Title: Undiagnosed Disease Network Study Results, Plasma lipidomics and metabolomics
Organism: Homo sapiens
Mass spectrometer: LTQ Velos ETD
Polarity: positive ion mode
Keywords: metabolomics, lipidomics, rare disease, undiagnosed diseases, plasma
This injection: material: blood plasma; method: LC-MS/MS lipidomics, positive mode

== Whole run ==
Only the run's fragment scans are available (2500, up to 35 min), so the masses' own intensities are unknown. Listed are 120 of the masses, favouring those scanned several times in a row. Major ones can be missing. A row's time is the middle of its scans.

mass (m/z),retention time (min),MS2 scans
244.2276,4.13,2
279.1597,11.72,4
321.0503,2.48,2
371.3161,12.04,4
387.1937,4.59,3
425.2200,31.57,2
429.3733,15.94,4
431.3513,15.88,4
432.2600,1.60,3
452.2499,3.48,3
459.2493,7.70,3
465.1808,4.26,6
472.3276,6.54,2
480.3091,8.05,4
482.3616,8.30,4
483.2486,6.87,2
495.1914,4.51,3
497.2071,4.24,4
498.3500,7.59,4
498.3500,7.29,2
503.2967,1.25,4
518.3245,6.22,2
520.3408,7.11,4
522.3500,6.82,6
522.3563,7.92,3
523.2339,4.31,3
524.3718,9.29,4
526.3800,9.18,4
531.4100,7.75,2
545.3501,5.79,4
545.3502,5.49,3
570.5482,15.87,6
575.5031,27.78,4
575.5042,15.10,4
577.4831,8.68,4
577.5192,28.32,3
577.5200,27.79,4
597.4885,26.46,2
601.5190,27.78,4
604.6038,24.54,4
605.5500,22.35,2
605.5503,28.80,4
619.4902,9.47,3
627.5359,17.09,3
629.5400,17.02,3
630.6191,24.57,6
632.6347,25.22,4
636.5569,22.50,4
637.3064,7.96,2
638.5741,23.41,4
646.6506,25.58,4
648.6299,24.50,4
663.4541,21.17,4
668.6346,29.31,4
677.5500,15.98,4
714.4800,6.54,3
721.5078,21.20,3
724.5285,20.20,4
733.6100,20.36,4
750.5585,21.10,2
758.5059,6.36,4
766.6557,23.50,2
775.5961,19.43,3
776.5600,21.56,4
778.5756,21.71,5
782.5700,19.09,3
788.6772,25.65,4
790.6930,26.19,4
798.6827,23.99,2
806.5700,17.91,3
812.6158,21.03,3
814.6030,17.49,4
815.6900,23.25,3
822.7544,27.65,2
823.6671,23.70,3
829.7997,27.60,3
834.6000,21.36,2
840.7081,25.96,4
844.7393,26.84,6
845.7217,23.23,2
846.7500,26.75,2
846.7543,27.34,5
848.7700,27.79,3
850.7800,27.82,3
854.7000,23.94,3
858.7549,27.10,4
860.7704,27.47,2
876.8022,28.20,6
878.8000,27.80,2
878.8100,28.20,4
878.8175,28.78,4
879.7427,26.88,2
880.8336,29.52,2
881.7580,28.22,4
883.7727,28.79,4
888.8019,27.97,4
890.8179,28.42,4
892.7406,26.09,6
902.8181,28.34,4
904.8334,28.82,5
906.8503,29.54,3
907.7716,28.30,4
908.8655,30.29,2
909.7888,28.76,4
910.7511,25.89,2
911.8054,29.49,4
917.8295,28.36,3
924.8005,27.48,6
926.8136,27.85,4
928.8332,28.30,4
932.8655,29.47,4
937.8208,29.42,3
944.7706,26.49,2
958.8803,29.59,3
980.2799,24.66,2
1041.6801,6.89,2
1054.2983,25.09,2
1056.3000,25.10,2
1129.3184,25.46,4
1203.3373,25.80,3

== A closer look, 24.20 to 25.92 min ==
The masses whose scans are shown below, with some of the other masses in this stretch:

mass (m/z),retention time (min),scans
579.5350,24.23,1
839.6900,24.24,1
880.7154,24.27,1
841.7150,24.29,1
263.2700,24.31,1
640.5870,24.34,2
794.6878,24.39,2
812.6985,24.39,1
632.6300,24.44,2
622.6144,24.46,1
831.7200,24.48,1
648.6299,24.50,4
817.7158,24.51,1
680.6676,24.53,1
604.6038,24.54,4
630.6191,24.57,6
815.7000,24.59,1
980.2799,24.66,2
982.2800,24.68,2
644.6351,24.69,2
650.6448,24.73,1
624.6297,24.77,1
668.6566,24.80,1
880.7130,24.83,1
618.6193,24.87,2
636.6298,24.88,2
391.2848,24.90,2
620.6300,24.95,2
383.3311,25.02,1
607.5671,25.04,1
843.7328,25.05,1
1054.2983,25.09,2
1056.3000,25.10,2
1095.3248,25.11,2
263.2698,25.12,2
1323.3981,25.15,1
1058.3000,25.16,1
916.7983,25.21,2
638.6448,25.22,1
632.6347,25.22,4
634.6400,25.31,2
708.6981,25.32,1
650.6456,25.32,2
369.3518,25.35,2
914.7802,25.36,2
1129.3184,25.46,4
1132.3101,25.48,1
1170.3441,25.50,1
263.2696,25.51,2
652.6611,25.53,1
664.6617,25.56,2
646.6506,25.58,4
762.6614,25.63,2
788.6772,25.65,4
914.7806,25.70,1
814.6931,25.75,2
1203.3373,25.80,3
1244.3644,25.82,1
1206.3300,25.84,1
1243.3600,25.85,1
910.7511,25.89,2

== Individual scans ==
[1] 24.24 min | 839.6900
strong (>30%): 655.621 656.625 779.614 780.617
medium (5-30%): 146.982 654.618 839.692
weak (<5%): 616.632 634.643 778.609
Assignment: Tentative composition C47H95N2NaO6P+. The selected precursor is its M+2 isotope peak.

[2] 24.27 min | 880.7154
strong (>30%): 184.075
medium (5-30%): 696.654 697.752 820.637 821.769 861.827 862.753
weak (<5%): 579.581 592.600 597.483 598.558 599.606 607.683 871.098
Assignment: Probably PC O-44:4, C52H98NO7P, as [M+H]+.
Annotated peaks: 820.637: C49H89O7P+•; 184.075: C12H10NO+

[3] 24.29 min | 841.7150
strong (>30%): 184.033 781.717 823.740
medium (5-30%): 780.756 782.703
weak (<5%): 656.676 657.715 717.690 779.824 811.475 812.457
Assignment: Composition C49H98N2O6P+; not identified further. A better scan would help confirm this.

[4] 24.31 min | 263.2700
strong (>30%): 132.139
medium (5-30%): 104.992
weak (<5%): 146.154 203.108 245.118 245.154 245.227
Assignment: Tentative composition C14H35N2O2+.
Annotated peaks: 132.139: C7H18NO+ (C7H17NO lost)

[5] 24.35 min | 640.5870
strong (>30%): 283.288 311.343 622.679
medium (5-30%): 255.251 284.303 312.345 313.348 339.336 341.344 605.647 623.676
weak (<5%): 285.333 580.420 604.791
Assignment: Tentative composition C39H78NO5+.

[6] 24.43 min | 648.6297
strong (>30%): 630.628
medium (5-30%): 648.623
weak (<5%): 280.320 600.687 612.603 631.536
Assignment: Tentative composition C42H82NO3+.

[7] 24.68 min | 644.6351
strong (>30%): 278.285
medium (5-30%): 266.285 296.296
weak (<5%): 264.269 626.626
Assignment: Composition C43H82NO2+; not identified further.
Annotated peaks: 296.296: C19H38NO+; 278.285: C19H36N+; 266.285: C18H36N+

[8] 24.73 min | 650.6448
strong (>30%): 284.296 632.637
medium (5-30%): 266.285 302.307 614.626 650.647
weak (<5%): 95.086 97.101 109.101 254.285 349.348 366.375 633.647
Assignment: Tentatively the lipid Cer 42:1;O2 (C42H83NO3, [M+H]+).
Annotated peaks: 650.647: C42H84NO3+ precursor; 632.637: C42H82NO2+ (H2O lost); 614.626: C42H80NO+ (2 H2O lost); 302.307: C18H40NO2+; 284.296: C18H38NO+; 266.285: C18H36N+

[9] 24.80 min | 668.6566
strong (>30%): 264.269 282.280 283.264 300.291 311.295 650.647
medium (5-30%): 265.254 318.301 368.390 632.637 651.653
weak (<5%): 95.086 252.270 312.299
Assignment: Probably Cer 42:0;O3, C42H85NO4, as [M+H]+.
Annotated peaks: 650.647: C42H84NO3+ (H2O lost); 632.637: C42H82NO2+ (2 H2O lost); 368.390: C24H50NO+; 318.301: C18H40NO3+; 311.295: C20H39O2+; 300.291: C18H38NO2+; 283.264: C18H35O2+; 282.280: C18H36NO+; 265.254: C18H33O+; 264.269: C18H34N+; 252.270: C17H34N+

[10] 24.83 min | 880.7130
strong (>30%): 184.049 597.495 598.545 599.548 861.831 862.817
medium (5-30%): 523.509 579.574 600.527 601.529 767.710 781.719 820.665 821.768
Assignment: Tentative composition C52H99NO7P+. A better scan would help confirm this.

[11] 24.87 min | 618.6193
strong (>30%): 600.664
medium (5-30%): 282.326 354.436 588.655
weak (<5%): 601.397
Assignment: Reads as inorganic or metal-containing ion.

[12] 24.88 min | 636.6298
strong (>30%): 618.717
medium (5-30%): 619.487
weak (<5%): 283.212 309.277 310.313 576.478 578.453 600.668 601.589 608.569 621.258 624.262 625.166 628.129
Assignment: Composition C41H82NO3+; not identified further. A better scan would help confirm this. Some main peaks are unassigned, so the spectrum may be mixed.

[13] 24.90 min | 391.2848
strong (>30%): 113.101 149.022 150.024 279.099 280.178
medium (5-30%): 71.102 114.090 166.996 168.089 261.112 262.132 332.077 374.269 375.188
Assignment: Tentative composition C24H39O4+. Some main peaks are unassigned, so the spectrum may be mixed.

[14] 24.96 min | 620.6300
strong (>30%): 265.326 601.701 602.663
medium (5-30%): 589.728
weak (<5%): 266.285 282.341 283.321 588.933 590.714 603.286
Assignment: Reads as inorganic or metal-containing ion. A better scan would help confirm this.

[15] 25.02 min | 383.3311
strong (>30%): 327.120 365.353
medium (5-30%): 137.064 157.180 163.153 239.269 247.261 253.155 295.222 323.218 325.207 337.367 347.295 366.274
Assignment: Tentative composition C27H43O+. A better scan would help confirm this.

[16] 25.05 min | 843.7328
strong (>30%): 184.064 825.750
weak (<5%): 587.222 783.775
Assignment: Tentative composition C49H100N2O6P+. A better scan would help confirm this.

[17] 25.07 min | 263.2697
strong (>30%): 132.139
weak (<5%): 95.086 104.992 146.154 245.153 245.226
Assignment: Tentative composition C14H35N2O2+.
Annotated peaks: 132.139: C7H18NO+ (C7H17NO lost)

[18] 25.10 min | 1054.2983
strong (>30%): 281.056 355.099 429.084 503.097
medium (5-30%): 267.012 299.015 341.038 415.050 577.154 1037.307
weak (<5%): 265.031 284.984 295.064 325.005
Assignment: Reads as siloxane background ion. A better scan would help confirm this.

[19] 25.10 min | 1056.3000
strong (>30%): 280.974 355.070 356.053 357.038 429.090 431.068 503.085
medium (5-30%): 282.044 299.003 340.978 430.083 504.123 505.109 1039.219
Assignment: Reads as siloxane background ion. A better scan would help confirm this.

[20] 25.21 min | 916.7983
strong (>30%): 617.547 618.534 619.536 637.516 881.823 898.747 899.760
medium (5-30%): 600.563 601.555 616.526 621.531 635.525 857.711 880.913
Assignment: Tentative composition C57H106NO7+.

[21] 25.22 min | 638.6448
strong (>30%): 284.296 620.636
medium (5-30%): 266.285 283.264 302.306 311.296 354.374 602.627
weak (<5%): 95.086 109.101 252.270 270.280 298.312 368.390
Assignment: Probably Cer 41:0;O2, C41H83NO3, as [M+H]+.
Annotated peaks: 620.636: C41H82NO2+ (H2O lost); 602.627: C41H80NO+ (2 H2O lost); 354.374: C23H48NO+; 311.296: C20H39O2+; 302.306: C18H40NO2+; 284.296: C18H38NO+; 283.264: C18H35O2+; 266.285: C18H36N+

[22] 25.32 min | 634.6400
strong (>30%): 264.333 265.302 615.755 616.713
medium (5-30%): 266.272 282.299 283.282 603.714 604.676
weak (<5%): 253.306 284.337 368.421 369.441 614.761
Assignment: Tentative composition C42H82NO2+. The selected precursor is its M+2 isotope peak.

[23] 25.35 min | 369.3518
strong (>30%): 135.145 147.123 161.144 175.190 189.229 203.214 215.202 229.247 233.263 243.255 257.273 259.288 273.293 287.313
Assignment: Composition C27H45+; not identified further. A better scan would help confirm this. Some main peaks are unassigned, so the spectrum may be mixed.

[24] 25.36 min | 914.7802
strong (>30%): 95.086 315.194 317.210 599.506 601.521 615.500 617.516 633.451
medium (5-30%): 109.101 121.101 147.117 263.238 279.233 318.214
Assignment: Tentative composition C57H104NO7+.
Annotated peaks: 617.516: C39H69O5+; 615.500: C39H67O5+; 601.521: C39H69O4+; 599.506: C39H67O4+; 279.233: C18H31O2+; 263.238: C18H31O+; 147.117: C11H15+; 121.101: C9H13+; 109.101: C8H13+; 95.086: C7H11+

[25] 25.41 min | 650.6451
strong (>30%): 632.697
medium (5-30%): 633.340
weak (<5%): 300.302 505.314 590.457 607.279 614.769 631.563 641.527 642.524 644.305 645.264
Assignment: Composition C42H84NO3+; not identified further. A better scan would help confirm this. Some main peaks are unassigned, so the spectrum may be mixed.

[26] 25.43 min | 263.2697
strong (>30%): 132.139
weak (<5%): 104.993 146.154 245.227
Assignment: Tentative composition C14H35N2O2+.
Annotated peaks: 132.139: C7H18NO+ (C7H17NO lost)

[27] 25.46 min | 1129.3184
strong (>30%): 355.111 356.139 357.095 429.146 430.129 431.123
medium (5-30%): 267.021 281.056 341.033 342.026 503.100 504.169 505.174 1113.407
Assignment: Reads as siloxane background ion. A better scan would help confirm this.

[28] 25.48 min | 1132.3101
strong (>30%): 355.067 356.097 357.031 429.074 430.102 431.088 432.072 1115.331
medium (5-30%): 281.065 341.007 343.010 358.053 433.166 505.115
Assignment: Reads as siloxane background ion. A better scan would help confirm this.

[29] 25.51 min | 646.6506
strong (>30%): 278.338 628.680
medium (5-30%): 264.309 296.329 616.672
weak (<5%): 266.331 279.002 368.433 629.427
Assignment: Tentative composition C43H84NO2+. A better scan would help confirm this. Some main peaks are unassigned, so the spectrum may be mixed.

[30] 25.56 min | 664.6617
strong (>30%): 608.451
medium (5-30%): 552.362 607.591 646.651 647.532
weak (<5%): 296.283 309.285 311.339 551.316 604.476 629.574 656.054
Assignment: Tentative composition C43H86NO3+. A better scan would help confirm this. Some main peaks are unassigned, so the spectrum may be mixed.

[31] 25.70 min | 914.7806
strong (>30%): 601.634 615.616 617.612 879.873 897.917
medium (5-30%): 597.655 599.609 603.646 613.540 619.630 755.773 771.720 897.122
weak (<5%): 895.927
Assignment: Composition C57H104NO7+; not identified further. A better scan would help confirm this.

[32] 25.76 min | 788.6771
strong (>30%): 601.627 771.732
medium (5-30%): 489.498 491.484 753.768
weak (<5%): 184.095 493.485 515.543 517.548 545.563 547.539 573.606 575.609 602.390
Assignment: Tentative composition C49H90NO6+.
Annotated peaks: 601.627: C42H81O+ (C7H9NO5 lost); 491.484: C33H63O2+

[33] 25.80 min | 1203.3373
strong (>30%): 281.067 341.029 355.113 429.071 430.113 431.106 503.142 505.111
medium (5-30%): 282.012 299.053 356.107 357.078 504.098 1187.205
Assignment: Reads as siloxane background ion. A better scan would help confirm this.

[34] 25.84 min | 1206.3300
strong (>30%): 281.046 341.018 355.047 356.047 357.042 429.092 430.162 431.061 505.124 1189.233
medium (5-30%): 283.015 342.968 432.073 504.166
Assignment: Reads as siloxane background ion. A better scan would help confirm this.

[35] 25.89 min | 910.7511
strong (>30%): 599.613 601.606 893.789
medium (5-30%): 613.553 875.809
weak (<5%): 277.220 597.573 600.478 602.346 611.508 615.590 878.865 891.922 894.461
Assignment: Tentative composition C57H100NO7+. A better scan would help confirm this.

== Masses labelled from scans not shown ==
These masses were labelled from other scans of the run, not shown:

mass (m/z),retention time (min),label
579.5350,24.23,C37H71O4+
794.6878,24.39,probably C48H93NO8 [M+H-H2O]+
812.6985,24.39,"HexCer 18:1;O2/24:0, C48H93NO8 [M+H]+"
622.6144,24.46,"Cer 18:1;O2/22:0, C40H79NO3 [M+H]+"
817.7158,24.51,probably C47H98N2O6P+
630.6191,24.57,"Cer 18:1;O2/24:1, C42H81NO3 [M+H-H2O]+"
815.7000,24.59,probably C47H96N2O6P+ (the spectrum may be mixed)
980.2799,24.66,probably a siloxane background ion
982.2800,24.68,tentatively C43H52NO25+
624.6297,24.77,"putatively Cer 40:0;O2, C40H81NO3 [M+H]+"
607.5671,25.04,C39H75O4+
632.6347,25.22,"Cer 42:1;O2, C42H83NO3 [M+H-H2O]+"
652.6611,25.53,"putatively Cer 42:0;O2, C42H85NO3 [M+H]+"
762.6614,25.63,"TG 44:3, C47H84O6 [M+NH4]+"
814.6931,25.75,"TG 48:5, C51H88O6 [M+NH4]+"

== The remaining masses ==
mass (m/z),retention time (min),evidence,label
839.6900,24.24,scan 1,perhaps an isotope peak of C47H95N2NaO6P+
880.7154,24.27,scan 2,"likely PC O-44:4, C52H98NO7P [M+H]+"
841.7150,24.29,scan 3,probably C49H98N2O6P+
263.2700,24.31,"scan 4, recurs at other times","tentatively C14H35N2O2+ (perhaps background, or a peak's tail)"
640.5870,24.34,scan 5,tentatively C39H78NO5+
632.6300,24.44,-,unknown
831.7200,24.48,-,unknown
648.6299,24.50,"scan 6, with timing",probably [M+H]+ of the molecule that gives 630.6191 (Cer 18:1;O2/24:1)
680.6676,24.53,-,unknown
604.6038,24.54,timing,probably [M+H-H2O]+ of the molecule that gives 622.6144 (Cer 18:1;O2/22:0)
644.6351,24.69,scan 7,C43H82NO2+
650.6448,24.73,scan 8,"tentatively Cer 42:1;O2, C42H83NO3 [M+H]+"
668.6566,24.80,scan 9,"likely Cer 42:0;O3, C42H85NO4 [M+H]+"
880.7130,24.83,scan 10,tentatively C52H99NO7P+
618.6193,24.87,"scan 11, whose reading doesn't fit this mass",unknown
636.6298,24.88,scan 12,probably C41H82NO3+ (the spectrum may be mixed)
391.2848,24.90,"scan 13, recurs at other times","tentatively C24H39O4+ (the spectrum may be mixed) (perhaps background, or a peak's tail)"
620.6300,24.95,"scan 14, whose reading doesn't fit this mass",unknown
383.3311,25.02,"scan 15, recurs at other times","tentatively C27H43O+ (perhaps background, or a peak's tail)"
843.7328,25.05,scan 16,tentatively C49H100N2O6P+
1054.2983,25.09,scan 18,probably a siloxane background ion
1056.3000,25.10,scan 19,probably a siloxane background ion
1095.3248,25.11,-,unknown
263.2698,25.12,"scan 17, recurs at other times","tentatively C14H35N2O2+ (perhaps background, or a peak's tail)"
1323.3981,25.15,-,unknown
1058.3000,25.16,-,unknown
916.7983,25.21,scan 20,tentatively C57H106NO7+
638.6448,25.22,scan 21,"likely Cer 41:0;O2, C41H83NO3 [M+H]+"
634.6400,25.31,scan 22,perhaps an isotope peak of C42H82NO2+
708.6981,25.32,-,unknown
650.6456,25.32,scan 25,probably C42H84NO3+ (the spectrum may be mixed)
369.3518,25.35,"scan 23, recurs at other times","probably C27H45+ (the spectrum may be mixed) (perhaps background, or a peak's tail)"
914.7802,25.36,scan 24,tentatively C57H104NO7+
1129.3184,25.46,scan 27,probably a siloxane background ion
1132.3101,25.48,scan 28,probably a siloxane background ion
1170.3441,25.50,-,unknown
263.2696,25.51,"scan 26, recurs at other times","tentatively C14H35N2O2+ (perhaps background, or a peak's tail)"
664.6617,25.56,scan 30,tentatively C43H86NO3+ (the spectrum may be mixed)
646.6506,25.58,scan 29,tentatively C43H84NO2+ (the spectrum may be mixed)
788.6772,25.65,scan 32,tentatively C49H90NO6+
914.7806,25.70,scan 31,probably C57H104NO7+
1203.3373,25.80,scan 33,probably a siloxane background ion
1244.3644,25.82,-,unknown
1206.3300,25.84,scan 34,probably a siloxane background ion
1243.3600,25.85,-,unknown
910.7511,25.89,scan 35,tentatively C57H100NO7+

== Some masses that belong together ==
- At 24.46 min, 2 masses probably come from one molecule, Cer 18:1;O2/22:0 (C40H79NO3): 622.6144 [M+H]+ and 604.6038 [M+H-H2O]+.
- At 24.57 min, 2 masses probably come from one molecule, Cer 18:1;O2/24:1 (C42H81NO3): 630.6191 [M+H-H2O]+ and 648.6299 [M+H]+.